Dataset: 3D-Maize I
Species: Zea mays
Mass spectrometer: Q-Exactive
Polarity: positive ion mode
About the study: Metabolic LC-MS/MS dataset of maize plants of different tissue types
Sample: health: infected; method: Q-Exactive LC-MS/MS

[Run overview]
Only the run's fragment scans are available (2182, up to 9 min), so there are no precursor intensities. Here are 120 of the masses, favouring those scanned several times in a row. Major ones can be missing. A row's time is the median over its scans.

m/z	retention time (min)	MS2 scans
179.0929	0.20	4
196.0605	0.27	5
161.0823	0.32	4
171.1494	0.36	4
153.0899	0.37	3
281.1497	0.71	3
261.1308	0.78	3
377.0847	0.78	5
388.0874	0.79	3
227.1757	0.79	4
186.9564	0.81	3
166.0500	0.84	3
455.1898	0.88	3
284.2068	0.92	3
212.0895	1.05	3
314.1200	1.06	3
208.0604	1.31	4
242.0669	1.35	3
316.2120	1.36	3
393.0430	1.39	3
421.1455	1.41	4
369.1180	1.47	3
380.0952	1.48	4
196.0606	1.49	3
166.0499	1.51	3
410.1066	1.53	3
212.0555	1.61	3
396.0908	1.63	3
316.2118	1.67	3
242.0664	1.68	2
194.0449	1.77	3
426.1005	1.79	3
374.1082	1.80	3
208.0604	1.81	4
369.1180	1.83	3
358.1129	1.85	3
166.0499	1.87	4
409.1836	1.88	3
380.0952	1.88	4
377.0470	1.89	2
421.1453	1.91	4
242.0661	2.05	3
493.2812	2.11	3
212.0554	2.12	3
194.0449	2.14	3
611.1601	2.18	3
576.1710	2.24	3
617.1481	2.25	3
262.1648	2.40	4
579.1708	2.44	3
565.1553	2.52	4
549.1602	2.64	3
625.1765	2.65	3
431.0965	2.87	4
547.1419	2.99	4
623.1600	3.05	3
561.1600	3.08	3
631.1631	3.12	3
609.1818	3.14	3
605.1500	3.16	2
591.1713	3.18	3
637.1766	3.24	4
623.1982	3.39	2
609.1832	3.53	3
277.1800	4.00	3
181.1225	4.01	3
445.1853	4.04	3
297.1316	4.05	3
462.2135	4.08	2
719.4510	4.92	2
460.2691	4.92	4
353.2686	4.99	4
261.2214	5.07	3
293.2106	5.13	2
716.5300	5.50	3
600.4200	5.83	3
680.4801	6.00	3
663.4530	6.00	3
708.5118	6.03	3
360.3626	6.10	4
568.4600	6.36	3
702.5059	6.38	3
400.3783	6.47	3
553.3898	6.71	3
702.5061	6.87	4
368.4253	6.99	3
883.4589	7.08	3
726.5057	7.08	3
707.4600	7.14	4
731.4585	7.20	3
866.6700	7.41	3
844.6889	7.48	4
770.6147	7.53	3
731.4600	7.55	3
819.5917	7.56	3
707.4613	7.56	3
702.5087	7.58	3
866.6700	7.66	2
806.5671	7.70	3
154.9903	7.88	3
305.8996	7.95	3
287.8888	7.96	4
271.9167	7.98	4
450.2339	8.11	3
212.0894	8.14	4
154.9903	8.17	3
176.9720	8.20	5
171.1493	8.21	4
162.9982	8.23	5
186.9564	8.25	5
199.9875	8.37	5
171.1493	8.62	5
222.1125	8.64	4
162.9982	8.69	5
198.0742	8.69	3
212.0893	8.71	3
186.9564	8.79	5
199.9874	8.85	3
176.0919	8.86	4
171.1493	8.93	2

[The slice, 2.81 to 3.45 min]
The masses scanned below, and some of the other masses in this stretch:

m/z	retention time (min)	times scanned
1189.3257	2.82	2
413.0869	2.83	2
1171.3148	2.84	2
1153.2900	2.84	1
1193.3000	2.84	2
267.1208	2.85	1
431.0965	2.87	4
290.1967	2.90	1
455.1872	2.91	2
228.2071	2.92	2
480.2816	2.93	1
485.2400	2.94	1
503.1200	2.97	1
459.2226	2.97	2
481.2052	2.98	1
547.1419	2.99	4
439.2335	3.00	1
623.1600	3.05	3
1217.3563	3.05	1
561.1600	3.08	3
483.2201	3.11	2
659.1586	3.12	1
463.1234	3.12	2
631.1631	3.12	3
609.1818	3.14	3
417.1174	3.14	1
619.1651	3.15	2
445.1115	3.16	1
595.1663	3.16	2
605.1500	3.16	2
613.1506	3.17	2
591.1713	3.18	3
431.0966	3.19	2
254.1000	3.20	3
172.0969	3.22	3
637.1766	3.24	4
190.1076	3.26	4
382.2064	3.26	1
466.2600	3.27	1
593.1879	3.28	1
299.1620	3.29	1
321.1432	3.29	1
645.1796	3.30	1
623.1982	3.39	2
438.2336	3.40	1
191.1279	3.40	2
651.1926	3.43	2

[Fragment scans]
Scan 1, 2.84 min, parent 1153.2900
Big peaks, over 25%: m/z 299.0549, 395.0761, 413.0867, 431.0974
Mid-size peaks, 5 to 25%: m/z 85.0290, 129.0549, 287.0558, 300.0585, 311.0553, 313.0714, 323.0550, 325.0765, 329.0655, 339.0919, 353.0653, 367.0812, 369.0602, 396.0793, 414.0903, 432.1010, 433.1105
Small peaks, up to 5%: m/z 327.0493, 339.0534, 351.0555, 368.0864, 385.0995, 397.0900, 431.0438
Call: Fragments with one fitting formula: 129.0549 C6H9O3+, 85.0290 C4H5O2+. No confident formula. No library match.

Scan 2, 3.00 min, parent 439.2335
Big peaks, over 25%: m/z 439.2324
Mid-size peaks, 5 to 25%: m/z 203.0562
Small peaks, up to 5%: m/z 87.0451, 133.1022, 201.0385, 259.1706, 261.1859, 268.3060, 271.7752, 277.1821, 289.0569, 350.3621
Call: Losses from the precursor: C6H10O5 to 277.1821, C6H12O6 to 259.1706. Fragments with one fitting formula: 133.1022 C10H13+. No confident formula. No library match.

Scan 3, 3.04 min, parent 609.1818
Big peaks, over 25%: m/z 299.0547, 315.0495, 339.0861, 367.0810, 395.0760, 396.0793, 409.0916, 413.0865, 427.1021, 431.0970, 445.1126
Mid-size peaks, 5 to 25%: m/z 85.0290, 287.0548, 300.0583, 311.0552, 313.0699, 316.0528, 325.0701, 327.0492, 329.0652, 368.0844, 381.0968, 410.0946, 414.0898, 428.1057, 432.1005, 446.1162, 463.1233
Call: Tentative: Diosmin (C28H32O15, [M+H]+), C1(Oc2cc(O)c3c(=O)cc(-c4ccc(OC)c(O)c4)oc3c2)OC(COC2OC(C)C(O)C(O)C2O)C(O)C(O)C1O, or a close isomer. Belongs to Phenylpropanoids and polyketides > Flavonoids.
Assigned peaks:
- 463.1233 C22H23O11+
- 445.1126 C22H21O10+
- 431.0970 C21H19O10+
- 413.0865 C21H17O9+
- 367.0810 C20H15O7+
- 339.0861 C19H15O6+
- 329.0652 C17H13O7+
- 287.0548 C15H11O6+

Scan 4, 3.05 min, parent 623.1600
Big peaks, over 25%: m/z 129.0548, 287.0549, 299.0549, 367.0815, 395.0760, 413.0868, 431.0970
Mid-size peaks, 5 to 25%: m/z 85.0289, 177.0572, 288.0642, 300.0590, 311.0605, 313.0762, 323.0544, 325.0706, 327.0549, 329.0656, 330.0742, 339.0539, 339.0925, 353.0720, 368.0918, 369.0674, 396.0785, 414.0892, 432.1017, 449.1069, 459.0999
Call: C28H31O16+; most likely C28H30O16 as [M+H]+. No structure assigned. Confidence 0.96.
Assigned peaks:
- 459.0999 C15H23O16+
- 449.1069 C21H21O11+
- 431.0970 C21H19O10+
- 413.0868 C21H17O9+
- 395.0760 C21H15O8+
- 369.0674 C12H17O13+
- 367.0815 C20H15O7+
- 353.0720 C12H17O12+
- 339.0925 C12H19O11+
- 329.0656 C17H13O7+
- 325.0706 C18H13O6+
- 323.0544 C18H11O6+
- 313.0762 C10H17O11+
- 311.0605 C10H15O11+
- 299.0549 C16H11O6+
- 287.0549 C15H11O6+
- 129.0548 C6H9O3+
- 85.0289 C4H5O2+

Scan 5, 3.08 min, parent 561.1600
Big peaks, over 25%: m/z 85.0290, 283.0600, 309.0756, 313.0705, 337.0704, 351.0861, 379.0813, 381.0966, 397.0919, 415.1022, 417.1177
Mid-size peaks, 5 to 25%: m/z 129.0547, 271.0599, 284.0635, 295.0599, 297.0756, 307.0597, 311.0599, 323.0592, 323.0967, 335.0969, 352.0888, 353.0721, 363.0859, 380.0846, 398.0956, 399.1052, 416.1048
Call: cassiaoccidentalin A, CC1OC(c2c(O)cc3oc(-c4ccc(O)cc4)cc(=O)c3c2O)C(OC2OC(C)C(O)C(O)C2O)C(=O)C1O or a close isomer (C27H28O13, [M+H]+). Confidence 0.92. Class: Flavonoids.
Possible structures for C27H28O13 [M+H]+ (probability):
- cassiaoccidentalin A, CC1OC(c2c(O)cc3oc(-c4ccc(O)cc4)cc(=O)c3c2O)C(OC2OC(C)C(O)C(O)C2O)C(=O)C1O (0.17)
- CC1OC(c2c(O)cc(O)c3c(=O)cc(-c4ccc(O)cc4)oc23)C(OC2OC(C)C(O)C(O)C2O)C(=O)C1O (0.04)
- something else (0.79)
Assigned peaks:
- 417.1177 C21H21O9+
- 415.1022 C21H19O9+
- 397.0919 C21H17O8+
- 381.0966 C21H17O7+
- 379.0813 C21H15O7+
- 363.0859 C21H15O6+
- 353.0721 C12H17O12+
- 351.0861 C20H15O6+
- 337.0704 C19H13O6+
- 335.0969 C13H19O10+
- 323.0967 C12H19O10+
- 313.0705 C17H13O6+
- 309.0756 C18H13O5+
- 307.0597 C18H11O5+
- 297.0756 C17H13O5+
- 295.0599 C17H11O5+
- 283.0600 C16H11O5+
- 271.0599 C15H11O5+
- 129.0547 C6H9O3+
- 85.0290 C4H5O2+

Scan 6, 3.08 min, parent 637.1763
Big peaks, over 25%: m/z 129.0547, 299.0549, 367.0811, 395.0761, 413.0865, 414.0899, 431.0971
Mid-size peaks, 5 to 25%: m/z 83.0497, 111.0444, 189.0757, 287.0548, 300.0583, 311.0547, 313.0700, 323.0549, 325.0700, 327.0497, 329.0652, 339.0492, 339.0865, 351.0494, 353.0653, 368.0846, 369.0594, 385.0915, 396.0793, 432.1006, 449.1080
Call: C29H33O16+; most likely C29H32O16 as [M+H]+. No structure assigned. Confidence 0.99.
Assigned peaks:
- 449.1080 C21H21O11+
- 431.0971 C21H19O10+
- 413.0865 C21H17O9+
- 395.0761 C21H15O8+
- 385.0915 C20H17O8+
- 367.0811 C20H15O7+
- 353.0653 C19H13O7+
- 351.0494 C19H11O7+
- 339.0865 C19H15O6+
- 339.0492 C18H11O7+
- 329.0652 C17H13O7+
- 327.0497 C17H11O7+
- 325.0700 C18H13O6+
- 323.0549 C18H11O6+
- 313.0700 C17H13O6+
- 311.0547 C17H11O6+
- 299.0549 C16H11O6+
- 287.0548 C15H11O6+
- 189.0757 C8H13O5+
- 129.0547 C6H9O3+
- 111.0444 C6H7O2+
- 83.0497 C5H7O+

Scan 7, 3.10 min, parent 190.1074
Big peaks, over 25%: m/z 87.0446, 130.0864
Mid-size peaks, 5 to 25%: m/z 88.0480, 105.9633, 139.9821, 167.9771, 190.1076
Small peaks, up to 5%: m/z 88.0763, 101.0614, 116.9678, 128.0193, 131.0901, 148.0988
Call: The ion is C8H16NO4+. Confidence 1.00. Class: Carboxylic acids and derivatives.
Assigned peaks:
- 190.1076 precursor
- 130.0864 C6H12NO2+
- 87.0446 C4H7O2+

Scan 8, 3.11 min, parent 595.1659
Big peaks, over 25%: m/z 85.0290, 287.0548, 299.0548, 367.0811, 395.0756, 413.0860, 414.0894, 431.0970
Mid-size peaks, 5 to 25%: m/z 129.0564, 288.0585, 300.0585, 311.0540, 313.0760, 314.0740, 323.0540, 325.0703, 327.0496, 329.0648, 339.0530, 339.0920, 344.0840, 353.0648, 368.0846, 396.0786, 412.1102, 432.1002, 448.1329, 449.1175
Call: The ion is C27H31O15+. Confidence 1.00.
Assigned peaks:
- 431.0970 C21H19O10+
- 413.0860 C21H17O9+
- 367.0811 C20H15O7+
- 353.0648 C19H13O7+
- 339.0920 C12H19O11+
- 329.0648 C17H13O7+
- 327.0496 C17H11O7+
- 325.0703 C18H13O6+
- 313.0760 C10H17O11+
- 299.0548 C16H11O6+
- 287.0548 C15H11O6+
- 85.0290 C4H5O2+

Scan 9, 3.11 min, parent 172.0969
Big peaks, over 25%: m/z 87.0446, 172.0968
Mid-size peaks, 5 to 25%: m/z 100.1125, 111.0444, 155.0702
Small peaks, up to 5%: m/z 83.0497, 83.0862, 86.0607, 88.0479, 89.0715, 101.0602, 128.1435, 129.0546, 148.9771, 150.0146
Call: The ion is C8H14NO3+. Confidence 0.99.
Assigned peaks:
- 172.0968 precursor
- 155.0702 C8H11O3+
- 111.0444 C6H7O2+
- 100.1125 C6H14N+
- 87.0446 C4H7O2+

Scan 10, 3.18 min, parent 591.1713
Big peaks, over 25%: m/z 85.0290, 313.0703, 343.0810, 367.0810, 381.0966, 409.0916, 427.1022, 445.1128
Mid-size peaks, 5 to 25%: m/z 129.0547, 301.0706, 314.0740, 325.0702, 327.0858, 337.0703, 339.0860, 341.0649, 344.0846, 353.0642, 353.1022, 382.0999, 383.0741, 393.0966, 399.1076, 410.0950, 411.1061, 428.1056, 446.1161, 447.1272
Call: Comes out with scan 3, and the two masses fit one molecule, C28H32O15, as [M+H]+ there and [M+H-H2O]+ here. The ion is then C28H31O14+.
Possible structures for C28H30O14 [M+H]+ (probability):
- COc1cc(-c2cc(=O)c3c(O)c(C4OC(C)C(O)C(=O)C4OC4OC(C)C(O)C(O)C4O)c(O)cc3o2)ccc1O (in silico) (0.13)
- something else (0.87)
Assigned peaks:
- 445.1128 C22H21O10+
- 427.1022 C22H19O9+
- 409.0916 C22H17O8+
- 399.1076 C21H19O8+
- 393.0966 C22H17O7+
- 381.0966 C21H17O7+
- 367.0810 C20H15O7+
- 353.1022 C20H17O6+
- 343.0810 C18H15O7+
- 341.0649 C18H13O7+
- 339.0860 C19H15O6+
- 337.0703 C19H13O6+
- 327.0858 C18H15O6+
- 325.0702 C18H13O6+
- 313.0703 C17H13O6+
- 301.0706 C16H13O6+
- 129.0547 C6H9O3+
- 85.0290 C4H5O2+

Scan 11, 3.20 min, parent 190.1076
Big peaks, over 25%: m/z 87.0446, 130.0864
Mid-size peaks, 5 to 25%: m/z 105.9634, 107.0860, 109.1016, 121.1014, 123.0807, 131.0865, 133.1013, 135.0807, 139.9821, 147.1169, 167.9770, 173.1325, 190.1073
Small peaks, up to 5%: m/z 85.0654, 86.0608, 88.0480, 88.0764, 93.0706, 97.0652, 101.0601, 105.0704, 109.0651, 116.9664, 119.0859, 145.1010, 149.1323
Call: The ion is C8H16NO4+. Confidence 1.00. Class: Carboxylic acids and derivatives.
Assigned peaks:
- 190.1073 precursor
- 130.0864 C6H12NO2+
- 109.0651 C7H9O+
- 87.0446 C4H7O2+
- 85.0654 C5H9O+

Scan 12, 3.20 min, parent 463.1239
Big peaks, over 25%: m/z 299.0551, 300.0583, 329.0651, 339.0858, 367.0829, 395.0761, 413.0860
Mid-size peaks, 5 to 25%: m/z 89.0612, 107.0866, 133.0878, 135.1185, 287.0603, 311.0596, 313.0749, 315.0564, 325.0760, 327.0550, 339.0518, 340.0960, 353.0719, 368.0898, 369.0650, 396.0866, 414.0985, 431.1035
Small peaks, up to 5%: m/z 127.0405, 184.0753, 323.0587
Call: The ion is C22H23O11+. Confidence 1.00. Class: Flavonoids.
Assigned peaks:
- 413.0860 C21H17O9+
- 396.0866 C21H16O8+•
- 395.0761 C21H15O8+
- 367.0829 C20H15O7+
- 340.0960 C19H16O6+•
- 339.0858 C19H15O6+
- 329.0651 C17H13O7+
- 325.0760 C11H17O11+
- 299.0551 C16H11O6+
- 287.0603 C8H15O11+
- 107.0866 C8H11+

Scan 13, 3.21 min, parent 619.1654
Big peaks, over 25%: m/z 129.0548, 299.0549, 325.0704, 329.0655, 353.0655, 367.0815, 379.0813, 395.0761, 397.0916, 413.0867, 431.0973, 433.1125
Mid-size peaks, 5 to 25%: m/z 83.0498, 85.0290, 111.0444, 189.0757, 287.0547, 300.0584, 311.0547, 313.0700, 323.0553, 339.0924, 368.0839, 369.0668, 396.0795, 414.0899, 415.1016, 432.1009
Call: C29H31O15+; most likely C29H30O15 as [M+H]+. No structure assigned. Confidence 0.96. Class: Flavonoids.
Possible structures for C29H30O15 [M+H]+ (probability):
- CC(=O)OC1C(O)C(C)OC(OC2C(=O)C(O)C(C)OC2c2c(O)cc3oc(-c4ccc(O)c(O)c4)cc(=O)c3c2O)C1O (in silico) (0.12)
- CC(=O)OC1C(C)OC(OC2C(=O)C(O)C(C)OC2c2c(O)cc3oc(-c4ccc(O)c(O)c4)cc(=O)c3c2O)C(O)C1O (in silico) (0.03)
- something else (0.85)
Assigned peaks:
- 433.1125 C21H21O10+
- 431.0973 C21H19O10+
- 415.1016 C21H19O9+
- 413.0867 C21H17O9+
- 397.0916 C21H17O8+
- 395.0761 C21H15O8+
- 379.0813 C21H15O7+
- 369.0668 C12H17O13+
- 367.0815 C20H15O7+
- 353.0655 C19H13O7+
- 339.0924 C12H19O11+
- 329.0655 C17H13O7+
- 325.0704 C18H13O6+
- 323.0553 C18H11O6+
- 313.0700 C17H13O6+
- 311.0547 C17H11O6+
- 299.0549 C16H11O6+
- 287.0547 C15H11O6+
- 189.0757 C8H13O5+
- 129.0548 C6H9O3+
- 111.0444 C6H7O2+
- 85.0290 C4H5O2+
- 83.0498 C5H7O+

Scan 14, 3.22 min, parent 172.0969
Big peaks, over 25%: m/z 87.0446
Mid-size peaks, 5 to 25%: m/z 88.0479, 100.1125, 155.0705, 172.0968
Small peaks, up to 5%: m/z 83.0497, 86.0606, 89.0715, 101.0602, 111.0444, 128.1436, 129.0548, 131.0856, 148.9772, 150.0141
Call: The ion is C8H14NO3+. Confidence 0.99.
Assigned peaks:
- 172.0968 precursor
- 155.0705 C8H11O3+
- 129.0548 C6H9O3+
- 111.0444 C6H7O2+
- 100.1125 C6H14N+
- 87.0446 C4H7O2+

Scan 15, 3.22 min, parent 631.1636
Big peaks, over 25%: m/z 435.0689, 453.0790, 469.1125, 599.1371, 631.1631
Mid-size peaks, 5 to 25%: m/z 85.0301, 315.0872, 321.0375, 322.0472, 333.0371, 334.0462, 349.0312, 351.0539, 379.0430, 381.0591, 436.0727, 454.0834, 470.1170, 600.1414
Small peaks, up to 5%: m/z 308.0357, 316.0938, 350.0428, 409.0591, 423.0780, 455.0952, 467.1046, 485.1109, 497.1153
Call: Comes out with scan 3, and the two masses fit one molecule, C28H32O15, as [M+H]+ there and [M+Na]+ here. So this ion is probably C28H32NaO15+.
Assigned peaks:
- 631.1631 precursor
- 599.1371 C27H28NaO14+
- 485.1109 C24H21O11+
- 469.1125 C22H22NaO10+
- 467.1046 C17H23O15+
- 455.0952 C21H20NaO10+
- 453.0790 C21H18NaO10+
- 435.0689 C21H16NaO9+
- 409.0591 C12H18NaO14+
- 381.0591 C18H14NaO8+
- 379.0430 C18H12NaO8+
- 351.0539 C10H16NaO12+
- 349.0312 C17H10NaO7+
- 333.0371 C17H10NaO6+
- 321.0375 C16H10NaO6+
- 315.0872 C17H15O6+

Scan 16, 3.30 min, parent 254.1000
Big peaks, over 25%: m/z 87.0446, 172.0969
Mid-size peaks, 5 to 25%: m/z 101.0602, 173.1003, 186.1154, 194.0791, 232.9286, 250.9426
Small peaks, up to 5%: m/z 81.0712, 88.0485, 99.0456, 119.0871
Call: C10H17NNaO5+; most likely C10H17NO5 as [M+Na]+. No structure assigned. Confidence 0.91. Class: Carboxylic acids and derivatives. This ion alone may not settle the call.
Assigned peaks:
- 194.0791 C8H13NNaO3+
- 172.0969 C8H14NO3+
- 101.0602 C5H9O2+
- 87.0446 C4H7O2+

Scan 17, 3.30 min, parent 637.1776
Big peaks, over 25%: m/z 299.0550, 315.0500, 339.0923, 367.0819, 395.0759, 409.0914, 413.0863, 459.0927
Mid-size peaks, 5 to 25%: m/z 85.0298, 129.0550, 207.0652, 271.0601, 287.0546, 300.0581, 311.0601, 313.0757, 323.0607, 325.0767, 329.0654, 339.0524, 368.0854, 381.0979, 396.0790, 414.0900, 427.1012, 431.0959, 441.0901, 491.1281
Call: C29H33O16+; most likely C29H32O16 as [M+H]+. No structure assigned. Confidence 0.99.
Assigned peaks:
- 459.0927 C22H19O11+
- 441.0901 C15H21O15+
- 413.0863 C21H17O9+
- 409.0914 C22H17O8+
- 395.0759 C21H15O8+
- 381.0979 C21H17O7+
- 367.0819 C20H15O7+
- 339.0923 C12H19O11+
- 339.0524 C18H11O7+
- 329.0654 C17H13O7+
- 325.0767 C11H17O11+
- 323.0607 C11H15O11+
- 315.0500 C16H11O7+
- 299.0550 C16H11O6+
- 287.0546 C15H11O6+
- 271.0601 C15H11O5+
- 207.0652 C11H11O4+
- 129.0550 C6H9O3+

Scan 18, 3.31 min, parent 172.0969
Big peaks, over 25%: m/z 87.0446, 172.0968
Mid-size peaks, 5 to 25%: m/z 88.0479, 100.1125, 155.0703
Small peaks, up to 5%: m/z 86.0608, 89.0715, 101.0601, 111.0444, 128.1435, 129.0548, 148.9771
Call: The ion is C8H14NO3+. Confidence 0.99.
Assigned peaks:
- 172.0968 precursor
- 155.0703 C8H11O3+
- 111.0444 C6H7O2+
- 100.1125 C6H14N+
- 87.0446 C4H7O2+

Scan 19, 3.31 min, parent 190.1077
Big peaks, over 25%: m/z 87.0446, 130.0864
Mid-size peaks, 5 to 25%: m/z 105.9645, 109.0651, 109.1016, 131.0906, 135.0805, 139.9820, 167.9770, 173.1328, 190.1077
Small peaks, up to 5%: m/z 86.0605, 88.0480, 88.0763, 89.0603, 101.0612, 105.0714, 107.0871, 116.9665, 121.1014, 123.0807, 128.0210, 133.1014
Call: The ion is C8H16NO4+. Confidence 1.00. Class: Carboxylic acids and derivatives.
Assigned peaks:
- 190.1077 precursor
- 130.0864 C6H12NO2+
- 109.0651 C7H9O+
- 87.0446 C4H7O2+

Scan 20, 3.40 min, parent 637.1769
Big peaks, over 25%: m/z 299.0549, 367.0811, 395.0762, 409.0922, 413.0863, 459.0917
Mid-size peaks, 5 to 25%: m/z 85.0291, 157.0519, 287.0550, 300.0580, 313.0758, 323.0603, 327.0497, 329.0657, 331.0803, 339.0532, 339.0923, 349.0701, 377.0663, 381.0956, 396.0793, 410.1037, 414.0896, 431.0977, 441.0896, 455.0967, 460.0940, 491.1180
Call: C29H33O16+; most likely C29H32O16 as [M+H]+. No structure assigned. Confidence 0.99.
Assigned peaks:
- 491.1180 C23H23O12+
- 459.0917 C22H19O11+
- 455.0967 C23H19O10+
- 441.0896 C15H21O15+
- 431.0977 C21H19O10+
- 413.0863 C21H17O9+
- 409.0922 C22H17O8+
- 395.0762 C21H15O8+
- 367.0811 C20H15O7+
- 349.0701 C20H13O6+
- 339.0923 C12H19O11+
- 329.0657 C17H13O7+
- 327.0497 C17H11O7+
- 323.0603 C11H15O11+
- 313.0758 C10H17O11+
- 299.0549 C16H11O6+
- 287.0550 C15H11O6+
- 85.0291 C4H5O2+

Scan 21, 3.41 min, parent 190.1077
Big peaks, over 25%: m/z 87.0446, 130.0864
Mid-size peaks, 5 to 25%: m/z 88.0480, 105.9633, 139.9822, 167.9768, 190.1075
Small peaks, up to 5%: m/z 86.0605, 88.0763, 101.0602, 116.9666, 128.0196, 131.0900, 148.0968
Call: The ion is C8H16NO4+. Confidence 1.00. Class: Carboxylic acids and derivatives.
Assigned peaks:
- 190.1075 precursor
- 130.0864 C6H12NO2+
- 88.0763 C4H10NO+
- 87.0446 C4H7O2+

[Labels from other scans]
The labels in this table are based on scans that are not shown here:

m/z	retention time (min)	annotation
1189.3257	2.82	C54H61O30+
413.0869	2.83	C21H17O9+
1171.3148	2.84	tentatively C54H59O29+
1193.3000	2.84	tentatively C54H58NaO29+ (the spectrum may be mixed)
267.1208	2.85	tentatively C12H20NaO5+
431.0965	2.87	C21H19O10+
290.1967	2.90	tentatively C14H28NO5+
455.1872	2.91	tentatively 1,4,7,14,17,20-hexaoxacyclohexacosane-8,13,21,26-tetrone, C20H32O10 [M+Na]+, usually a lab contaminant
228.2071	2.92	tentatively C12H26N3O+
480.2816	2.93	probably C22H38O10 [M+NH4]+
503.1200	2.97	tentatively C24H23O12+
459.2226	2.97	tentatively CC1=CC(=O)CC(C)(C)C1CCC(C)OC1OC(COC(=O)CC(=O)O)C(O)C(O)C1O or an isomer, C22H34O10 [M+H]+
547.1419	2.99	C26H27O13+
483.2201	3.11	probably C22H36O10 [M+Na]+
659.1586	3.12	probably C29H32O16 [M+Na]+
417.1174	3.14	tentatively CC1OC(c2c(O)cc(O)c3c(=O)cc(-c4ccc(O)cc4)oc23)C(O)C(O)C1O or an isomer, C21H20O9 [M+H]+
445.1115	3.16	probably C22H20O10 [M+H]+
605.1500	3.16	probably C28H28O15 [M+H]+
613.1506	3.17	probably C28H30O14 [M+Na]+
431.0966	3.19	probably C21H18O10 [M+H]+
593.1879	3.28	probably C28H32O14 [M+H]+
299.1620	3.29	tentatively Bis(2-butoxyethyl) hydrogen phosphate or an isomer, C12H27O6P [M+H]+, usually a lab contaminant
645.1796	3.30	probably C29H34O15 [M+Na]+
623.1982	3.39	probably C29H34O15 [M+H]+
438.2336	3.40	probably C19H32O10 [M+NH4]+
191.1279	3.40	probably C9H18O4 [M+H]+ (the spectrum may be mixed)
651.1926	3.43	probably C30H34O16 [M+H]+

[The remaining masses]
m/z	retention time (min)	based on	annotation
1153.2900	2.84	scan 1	no label
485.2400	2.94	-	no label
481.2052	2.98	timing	probably [M+Na]+ of the molecule that gives 459.2226 (C22H34O10)
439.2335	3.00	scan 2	no label
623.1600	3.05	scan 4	probably C28H30O16 [M+H]+
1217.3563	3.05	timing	probably [2M+H]+ of the molecule that gives 609.1818 (tentatively Diosmin or an isomer)
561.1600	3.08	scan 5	cassiaoccidentalin A or an isomer, C27H28O13 [M+H]+
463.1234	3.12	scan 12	C22H23O11+
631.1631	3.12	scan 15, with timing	probably [M+Na]+ of the molecule that gives 609.1818 (tentatively Diosmin or an isomer)
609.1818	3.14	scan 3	tentatively Diosmin or an isomer, C28H32O15 [M+H]+
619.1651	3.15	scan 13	probably C29H30O15 [M+H]+
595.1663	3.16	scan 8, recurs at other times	C27H31O15+ (perhaps background, or a peak's tail)
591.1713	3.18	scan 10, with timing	probably [M+H-H2O]+ of the molecule that gives 609.1818 (tentatively Diosmin or an isomer)
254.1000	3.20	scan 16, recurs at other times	probably C10H17NO5 [M+Na]+ (perhaps background, or a peak's tail)
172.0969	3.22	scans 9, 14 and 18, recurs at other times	C8H14NO3+ (perhaps background, or a peak's tail)
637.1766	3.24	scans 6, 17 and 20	probably C29H32O16 [M+H]+
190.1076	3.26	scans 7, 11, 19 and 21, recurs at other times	C8H16NO4+ (perhaps background, or a peak's tail)
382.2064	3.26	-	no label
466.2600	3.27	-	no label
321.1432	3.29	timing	probably [M+Na]+ of the molecule that gives 299.1620 (tentatively Bis(2-butoxyethyl) hydrogen phosphate or an isomer), usually a lab contaminant

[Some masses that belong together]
- At 2.97 min, 2 masses probably come from one molecule, tentatively CC1=CC(=O)CC(C)(C)C1CCC(C)OC1OC(COC(=O)CC(=O)O)C(O)C(O)C1O or an isomer (C22H34O10): 459.2226 [M+H]+ and 481.2052 [M+Na]+.
- At 3.14 min, 4 masses probably come from one molecule, tentatively Diosmin or an isomer (C28H32O15): 609.1818 [M+H]+, 631.1631 [M+Na]+, 591.1713 [M+H-H2O]+ and 1217.3563 [2M+H]+.
- At 3.29 min, 2 masses probably come from one molecule, tentatively Bis(2-butoxyethyl) hydrogen phosphate or an isomer (C12H27O6P), usually a lab contaminant: 299.1620 [M+H]+ and 321.1432 [M+Na]+.